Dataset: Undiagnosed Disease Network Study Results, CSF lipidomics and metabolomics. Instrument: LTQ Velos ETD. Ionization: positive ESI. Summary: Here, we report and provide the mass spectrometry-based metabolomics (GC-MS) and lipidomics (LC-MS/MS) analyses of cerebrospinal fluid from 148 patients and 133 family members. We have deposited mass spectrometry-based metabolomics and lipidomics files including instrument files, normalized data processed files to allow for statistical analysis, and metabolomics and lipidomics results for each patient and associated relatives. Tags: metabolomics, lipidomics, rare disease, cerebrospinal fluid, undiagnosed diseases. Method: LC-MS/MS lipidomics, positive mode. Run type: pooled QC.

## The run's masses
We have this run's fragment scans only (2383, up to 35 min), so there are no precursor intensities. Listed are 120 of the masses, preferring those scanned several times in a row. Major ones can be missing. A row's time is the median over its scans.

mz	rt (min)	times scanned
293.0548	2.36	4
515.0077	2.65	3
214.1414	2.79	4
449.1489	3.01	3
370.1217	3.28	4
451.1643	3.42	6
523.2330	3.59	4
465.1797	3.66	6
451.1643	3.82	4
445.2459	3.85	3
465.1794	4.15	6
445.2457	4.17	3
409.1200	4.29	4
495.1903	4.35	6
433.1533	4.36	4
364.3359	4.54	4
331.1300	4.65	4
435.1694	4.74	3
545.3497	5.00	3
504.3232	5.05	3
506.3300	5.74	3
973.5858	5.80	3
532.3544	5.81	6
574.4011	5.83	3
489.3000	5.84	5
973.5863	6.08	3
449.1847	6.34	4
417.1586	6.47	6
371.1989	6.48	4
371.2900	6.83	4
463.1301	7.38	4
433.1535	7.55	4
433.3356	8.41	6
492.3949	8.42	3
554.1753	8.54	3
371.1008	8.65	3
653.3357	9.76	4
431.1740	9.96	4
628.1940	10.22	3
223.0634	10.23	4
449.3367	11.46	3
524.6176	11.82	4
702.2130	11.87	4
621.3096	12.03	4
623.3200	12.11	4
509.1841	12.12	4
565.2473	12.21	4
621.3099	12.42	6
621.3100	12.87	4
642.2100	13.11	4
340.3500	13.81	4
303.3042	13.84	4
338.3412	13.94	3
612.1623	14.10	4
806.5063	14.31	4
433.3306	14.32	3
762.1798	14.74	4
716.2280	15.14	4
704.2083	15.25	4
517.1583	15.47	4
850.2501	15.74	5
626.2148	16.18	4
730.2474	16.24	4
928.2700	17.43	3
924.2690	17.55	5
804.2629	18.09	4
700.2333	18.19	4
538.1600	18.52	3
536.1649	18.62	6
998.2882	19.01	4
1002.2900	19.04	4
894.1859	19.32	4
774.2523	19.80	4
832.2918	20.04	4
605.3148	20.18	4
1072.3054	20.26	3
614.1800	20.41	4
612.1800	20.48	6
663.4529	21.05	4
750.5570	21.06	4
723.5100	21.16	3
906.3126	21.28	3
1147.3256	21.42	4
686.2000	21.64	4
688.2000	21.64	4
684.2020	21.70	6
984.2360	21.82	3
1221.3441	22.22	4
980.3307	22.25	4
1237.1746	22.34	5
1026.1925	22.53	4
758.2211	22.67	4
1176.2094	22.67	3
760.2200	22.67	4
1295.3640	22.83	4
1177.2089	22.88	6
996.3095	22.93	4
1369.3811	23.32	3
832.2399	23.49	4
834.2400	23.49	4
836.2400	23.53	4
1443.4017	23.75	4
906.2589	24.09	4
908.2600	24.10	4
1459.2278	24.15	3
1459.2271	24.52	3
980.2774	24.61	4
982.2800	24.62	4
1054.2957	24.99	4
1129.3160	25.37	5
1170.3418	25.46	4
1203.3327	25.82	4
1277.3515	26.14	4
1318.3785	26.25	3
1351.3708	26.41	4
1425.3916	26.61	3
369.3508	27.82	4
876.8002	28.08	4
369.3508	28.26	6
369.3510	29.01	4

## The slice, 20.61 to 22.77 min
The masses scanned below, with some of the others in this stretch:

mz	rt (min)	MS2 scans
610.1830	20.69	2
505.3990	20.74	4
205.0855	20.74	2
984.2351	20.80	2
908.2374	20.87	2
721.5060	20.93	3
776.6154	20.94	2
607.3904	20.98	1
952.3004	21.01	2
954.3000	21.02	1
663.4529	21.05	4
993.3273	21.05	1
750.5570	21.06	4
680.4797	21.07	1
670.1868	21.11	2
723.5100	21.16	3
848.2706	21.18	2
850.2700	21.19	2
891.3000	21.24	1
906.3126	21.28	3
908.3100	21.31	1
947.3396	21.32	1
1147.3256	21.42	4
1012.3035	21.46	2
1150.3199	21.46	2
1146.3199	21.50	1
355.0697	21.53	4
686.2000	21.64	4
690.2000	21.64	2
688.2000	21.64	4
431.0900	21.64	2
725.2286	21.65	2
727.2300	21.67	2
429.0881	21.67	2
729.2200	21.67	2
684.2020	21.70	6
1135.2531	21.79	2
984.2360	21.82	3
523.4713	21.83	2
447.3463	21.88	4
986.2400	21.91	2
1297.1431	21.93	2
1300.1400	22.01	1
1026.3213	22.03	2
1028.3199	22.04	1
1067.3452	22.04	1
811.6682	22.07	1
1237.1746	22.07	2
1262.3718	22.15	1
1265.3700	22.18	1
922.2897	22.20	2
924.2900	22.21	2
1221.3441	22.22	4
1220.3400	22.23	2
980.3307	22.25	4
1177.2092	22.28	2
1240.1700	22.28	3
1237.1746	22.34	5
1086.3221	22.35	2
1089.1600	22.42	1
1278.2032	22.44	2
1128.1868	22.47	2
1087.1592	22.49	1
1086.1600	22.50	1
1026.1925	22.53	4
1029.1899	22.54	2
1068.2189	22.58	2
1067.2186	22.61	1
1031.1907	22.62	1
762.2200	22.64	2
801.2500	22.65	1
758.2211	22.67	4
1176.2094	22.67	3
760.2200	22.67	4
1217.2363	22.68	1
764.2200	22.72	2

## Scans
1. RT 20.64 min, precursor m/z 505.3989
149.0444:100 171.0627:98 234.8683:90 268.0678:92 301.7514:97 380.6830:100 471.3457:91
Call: Tentative composition C30H53N2O4+. This scan alone may not settle the call.

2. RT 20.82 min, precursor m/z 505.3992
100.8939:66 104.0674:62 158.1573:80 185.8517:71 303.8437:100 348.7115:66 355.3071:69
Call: Tentative composition C30H53N2O4+. This scan alone may not settle the call.

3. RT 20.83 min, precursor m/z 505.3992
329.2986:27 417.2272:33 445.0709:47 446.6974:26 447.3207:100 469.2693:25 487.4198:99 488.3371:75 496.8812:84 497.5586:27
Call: Tentative composition C30H53N2O4+. This scan alone may not settle the call.

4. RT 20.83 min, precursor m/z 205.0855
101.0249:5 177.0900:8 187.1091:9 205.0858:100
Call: Tentative composition C12H13O3+. This scan alone may not settle the call.

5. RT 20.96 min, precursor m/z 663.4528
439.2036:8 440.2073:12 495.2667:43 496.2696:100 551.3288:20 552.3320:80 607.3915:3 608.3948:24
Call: [M+H]+ of C42H63O4P, probably Tris(2,4-di-tert-butylphenyl)phosphate, CC(C)(C)c1ccc(OP(=O)(Oc2ccc(C(C)(C)C)cc2C(C)(C)C)Oc2ccc(C(C)(C)C)cc2C(C)(C)C)c(C(C)(C)C)c1.

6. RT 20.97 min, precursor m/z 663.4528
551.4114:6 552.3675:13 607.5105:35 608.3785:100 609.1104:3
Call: Composition C42H64O4P+; not identified further. This scan alone may not settle the call. Some main peaks are unassigned, so the spectrum may be mixed.

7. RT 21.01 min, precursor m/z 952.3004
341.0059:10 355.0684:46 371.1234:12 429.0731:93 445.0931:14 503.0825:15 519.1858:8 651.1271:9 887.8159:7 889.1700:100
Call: Likely siloxane background ion. This scan alone may not settle the call. (p = 0.93)

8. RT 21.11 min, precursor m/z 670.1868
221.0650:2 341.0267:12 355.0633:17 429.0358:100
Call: Likely siloxane background ion. This scan alone may not settle the call. (p = 0.93)

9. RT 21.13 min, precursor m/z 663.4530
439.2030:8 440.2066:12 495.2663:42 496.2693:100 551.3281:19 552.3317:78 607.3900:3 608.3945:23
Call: [M+H]+ of C42H63O4P, probably Tris(2,4-di-tert-butylphenyl)phosphate, CC(C)(C)c1ccc(OP(=O)(Oc2ccc(C(C)(C)C)cc2C(C)(C)C)Oc2ccc(C(C)(C)C)cc2C(C)(C)C)c(C(C)(C)C)c1.

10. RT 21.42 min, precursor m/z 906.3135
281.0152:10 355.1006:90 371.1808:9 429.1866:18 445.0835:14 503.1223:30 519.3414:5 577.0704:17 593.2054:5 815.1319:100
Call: Likely siloxane background ion. This scan alone may not settle the call. (p = 0.93)

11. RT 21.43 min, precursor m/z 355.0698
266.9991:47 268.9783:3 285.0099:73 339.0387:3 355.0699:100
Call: Likely siloxane background ion. (p = 0.95)

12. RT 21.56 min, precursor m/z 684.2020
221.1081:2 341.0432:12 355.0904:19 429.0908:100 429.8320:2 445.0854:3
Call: Likely siloxane background ion. (p = 0.95)

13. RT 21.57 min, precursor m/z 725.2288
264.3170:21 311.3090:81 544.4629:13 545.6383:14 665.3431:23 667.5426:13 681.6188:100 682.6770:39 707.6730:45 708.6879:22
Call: Tentative composition C33H41O18+. Some main peaks are unassigned, so the spectrum may be mixed.

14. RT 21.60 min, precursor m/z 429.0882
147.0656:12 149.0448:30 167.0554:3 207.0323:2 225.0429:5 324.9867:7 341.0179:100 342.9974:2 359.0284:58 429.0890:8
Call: Likely siloxane background ion. (p = 0.95)

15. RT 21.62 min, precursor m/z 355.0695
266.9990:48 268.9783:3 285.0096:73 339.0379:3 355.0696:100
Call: Likely siloxane background ion. (p = 0.95)

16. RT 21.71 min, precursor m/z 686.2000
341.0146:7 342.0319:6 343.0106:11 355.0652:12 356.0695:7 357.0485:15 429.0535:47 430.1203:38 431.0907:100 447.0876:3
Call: Likely siloxane background ion. This scan alone may not settle the call. (p = 0.93)

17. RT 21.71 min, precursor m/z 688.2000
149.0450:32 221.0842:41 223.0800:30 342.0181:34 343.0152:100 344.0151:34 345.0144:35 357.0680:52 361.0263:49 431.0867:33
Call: Tentative formulas, best first: C29H39NO16P+, score 0.10.

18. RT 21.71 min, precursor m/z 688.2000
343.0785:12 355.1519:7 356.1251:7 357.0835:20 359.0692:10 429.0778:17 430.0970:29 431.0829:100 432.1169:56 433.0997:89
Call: Tentative formulas, best first: C34H35NNaO13+, score 0.09.

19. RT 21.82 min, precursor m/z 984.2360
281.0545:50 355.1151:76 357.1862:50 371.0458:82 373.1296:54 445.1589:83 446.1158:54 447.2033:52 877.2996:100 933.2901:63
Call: Likely siloxane background ion. This scan alone may not settle the call. (p = 0.93)

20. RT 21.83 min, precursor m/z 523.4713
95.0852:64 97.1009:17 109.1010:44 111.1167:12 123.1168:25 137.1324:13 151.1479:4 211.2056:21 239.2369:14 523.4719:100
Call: Tentative composition C33H63O4+.
Peak formulas, by exact mass:
- 523.4719 = C33H63O4+ precursor
- 239.2369 = C16H31O+
- 211.2056 = C14H27O+
- 151.1479 = C11H19+
- 137.1324 = C10H17+
- 123.1168 = C9H15+
- 111.1167 = C8H15+
- 109.1010 = C8H13+
- 97.1009 = C7H13+
- 95.0852 = C7H11+

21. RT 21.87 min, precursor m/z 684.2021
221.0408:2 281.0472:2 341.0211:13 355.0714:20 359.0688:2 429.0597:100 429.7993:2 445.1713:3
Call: Likely siloxane background ion. This scan alone may not settle the call. (p = 0.93)

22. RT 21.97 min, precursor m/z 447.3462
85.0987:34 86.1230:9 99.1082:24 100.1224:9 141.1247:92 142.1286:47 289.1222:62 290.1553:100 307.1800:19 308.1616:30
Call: Tentative composition C28H47O4+. Some main peaks are unassigned, so the spectrum may be mixed.

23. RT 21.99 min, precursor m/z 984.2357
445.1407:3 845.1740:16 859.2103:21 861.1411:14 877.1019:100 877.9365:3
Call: Likely siloxane background ion. This scan alone may not settle the call. (p = 0.92)

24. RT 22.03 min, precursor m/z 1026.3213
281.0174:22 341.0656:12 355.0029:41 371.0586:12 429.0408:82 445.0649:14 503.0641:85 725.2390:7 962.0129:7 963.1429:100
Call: Likely siloxane background ion. This scan alone may not settle the call. (p = 0.93)

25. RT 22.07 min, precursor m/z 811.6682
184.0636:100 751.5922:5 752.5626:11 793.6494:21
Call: Probably SM 42:3;O2, C47H91N2O6P, as [M+H]+. This scan alone may not settle the call. (p = 0.75)

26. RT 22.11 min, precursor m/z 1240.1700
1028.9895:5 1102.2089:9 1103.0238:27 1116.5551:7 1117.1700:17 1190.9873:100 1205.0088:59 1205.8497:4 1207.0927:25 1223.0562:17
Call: Composition C76H152N4NaO6+; not identified further. Another ion of the same compound would help confirm this. Some main peaks are unassigned, so the spectrum may be mixed.

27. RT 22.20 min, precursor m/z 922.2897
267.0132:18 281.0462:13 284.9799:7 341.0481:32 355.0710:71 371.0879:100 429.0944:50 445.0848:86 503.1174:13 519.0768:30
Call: Likely siloxane background ion. This scan alone may not settle the call. (p = 0.93)

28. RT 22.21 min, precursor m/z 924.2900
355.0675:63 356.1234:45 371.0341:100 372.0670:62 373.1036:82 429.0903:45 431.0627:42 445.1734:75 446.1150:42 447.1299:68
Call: Likely siloxane background ion. This scan alone may not settle the call. (p = 0.93)

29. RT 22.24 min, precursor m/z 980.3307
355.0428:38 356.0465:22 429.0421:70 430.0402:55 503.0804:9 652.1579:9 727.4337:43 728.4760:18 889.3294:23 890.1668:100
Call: Likely siloxane background ion. This scan alone may not settle the call. (p = 0.93)

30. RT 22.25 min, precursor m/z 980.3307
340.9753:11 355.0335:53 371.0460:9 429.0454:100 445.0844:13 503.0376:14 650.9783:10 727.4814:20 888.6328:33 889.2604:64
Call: Likely siloxane background ion. This scan alone may not settle the call. (p = 0.93)

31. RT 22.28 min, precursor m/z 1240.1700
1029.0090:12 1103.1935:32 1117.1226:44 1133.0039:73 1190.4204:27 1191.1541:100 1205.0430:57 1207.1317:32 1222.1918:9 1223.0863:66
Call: Tentative composition C76H152N4NaO6+. Another ion of the same compound would help confirm this. Some main peaks are unassigned, so the spectrum may be mixed.

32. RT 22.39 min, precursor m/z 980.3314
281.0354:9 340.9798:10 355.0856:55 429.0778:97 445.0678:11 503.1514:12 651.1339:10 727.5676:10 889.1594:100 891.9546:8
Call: Likely siloxane background ion. This scan alone may not settle the call. (p = 0.92)

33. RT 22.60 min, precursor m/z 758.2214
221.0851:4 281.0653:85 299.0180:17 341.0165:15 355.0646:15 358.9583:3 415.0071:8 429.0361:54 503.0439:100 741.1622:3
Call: Likely siloxane background ion. This scan alone may not settle the call. (p = 0.93)

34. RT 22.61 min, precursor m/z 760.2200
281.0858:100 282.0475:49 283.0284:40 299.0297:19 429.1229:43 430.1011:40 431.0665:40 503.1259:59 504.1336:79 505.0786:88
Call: Likely siloxane background ion. This scan alone may not settle the call. (p = 0.93)

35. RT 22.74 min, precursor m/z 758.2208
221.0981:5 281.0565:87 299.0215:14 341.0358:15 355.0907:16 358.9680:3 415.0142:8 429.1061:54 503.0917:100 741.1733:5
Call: Likely siloxane background ion. This scan alone may not settle the call. (p = 0.93)

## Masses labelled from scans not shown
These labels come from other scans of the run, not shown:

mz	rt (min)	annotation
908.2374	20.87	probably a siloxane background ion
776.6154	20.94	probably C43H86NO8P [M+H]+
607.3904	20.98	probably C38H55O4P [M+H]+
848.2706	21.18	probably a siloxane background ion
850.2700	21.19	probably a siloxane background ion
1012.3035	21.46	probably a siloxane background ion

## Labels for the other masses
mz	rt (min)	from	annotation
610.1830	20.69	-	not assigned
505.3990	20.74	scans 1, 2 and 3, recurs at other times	tentatively C30H53N2O4+ (perhaps background, or a peak's tail)
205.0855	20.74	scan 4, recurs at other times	tentatively C12H13O3+ (perhaps background, or a peak's tail)
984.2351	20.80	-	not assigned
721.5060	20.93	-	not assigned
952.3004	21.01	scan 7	probably a siloxane background ion
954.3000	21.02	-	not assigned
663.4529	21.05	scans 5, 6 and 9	likely Tris(2,4-di-tert-butylphenyl)phosphate, C42H63O4P [M+H]+, usually a lab contaminant
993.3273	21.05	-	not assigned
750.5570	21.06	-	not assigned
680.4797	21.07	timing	probably [M+NH4]+ of the molecule that gives 663.4529 (likely Tris(2,4-di-tert-butylphenyl)phosphate), usually a lab contaminant
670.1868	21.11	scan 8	probably a siloxane background ion
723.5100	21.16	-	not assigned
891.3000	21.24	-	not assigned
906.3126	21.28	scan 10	probably a siloxane background ion
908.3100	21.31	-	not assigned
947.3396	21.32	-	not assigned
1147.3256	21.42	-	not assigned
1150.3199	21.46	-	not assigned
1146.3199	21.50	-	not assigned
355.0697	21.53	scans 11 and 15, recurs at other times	probably a siloxane background ion (perhaps background, or a peak's tail)
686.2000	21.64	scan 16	probably a siloxane background ion
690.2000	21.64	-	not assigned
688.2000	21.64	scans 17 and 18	not assigned
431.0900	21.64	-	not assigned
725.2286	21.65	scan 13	tentatively C33H41O18+ (the spectrum may be mixed)
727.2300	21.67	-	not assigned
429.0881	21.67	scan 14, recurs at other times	probably a siloxane background ion (perhaps background, or a peak's tail)
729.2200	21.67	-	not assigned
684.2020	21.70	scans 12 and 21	probably a siloxane background ion
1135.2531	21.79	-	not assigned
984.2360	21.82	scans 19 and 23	probably a siloxane background ion
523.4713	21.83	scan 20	tentatively C33H63O4+
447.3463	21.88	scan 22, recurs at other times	tentatively C28H47O4+ (the spectrum may be mixed) (perhaps background, or a peak's tail)
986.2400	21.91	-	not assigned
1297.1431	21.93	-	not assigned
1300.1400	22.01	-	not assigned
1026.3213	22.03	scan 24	probably a siloxane background ion
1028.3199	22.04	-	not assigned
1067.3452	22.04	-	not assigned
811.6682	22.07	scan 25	likely SM 42:3;O2, C47H91N2O6P [M+H]+
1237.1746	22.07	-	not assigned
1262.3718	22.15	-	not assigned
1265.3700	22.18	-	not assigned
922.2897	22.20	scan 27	probably a siloxane background ion
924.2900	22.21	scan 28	probably a siloxane background ion
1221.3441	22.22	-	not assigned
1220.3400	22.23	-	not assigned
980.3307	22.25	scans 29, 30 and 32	probably a siloxane background ion
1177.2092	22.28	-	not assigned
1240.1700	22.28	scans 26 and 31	probably C76H152N4NaO6+ (the spectrum may be mixed)
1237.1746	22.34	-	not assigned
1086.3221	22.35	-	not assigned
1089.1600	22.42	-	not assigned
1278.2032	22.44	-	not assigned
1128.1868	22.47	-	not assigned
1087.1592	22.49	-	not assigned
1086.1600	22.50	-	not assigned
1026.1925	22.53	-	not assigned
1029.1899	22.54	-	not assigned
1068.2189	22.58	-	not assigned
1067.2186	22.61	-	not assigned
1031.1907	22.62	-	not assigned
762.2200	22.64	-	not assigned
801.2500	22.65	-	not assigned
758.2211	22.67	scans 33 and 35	probably a siloxane background ion
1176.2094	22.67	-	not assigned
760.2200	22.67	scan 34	probably a siloxane background ion
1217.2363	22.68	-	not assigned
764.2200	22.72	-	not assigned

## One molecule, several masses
- At 21.05 min, 2 masses probably come from one molecule, likely Tris(2,4-di-tert-butylphenyl)phosphate (C42H63O4P), usually a lab contaminant: 663.4529 [M+H]+ and 680.4797 [M+NH4]+.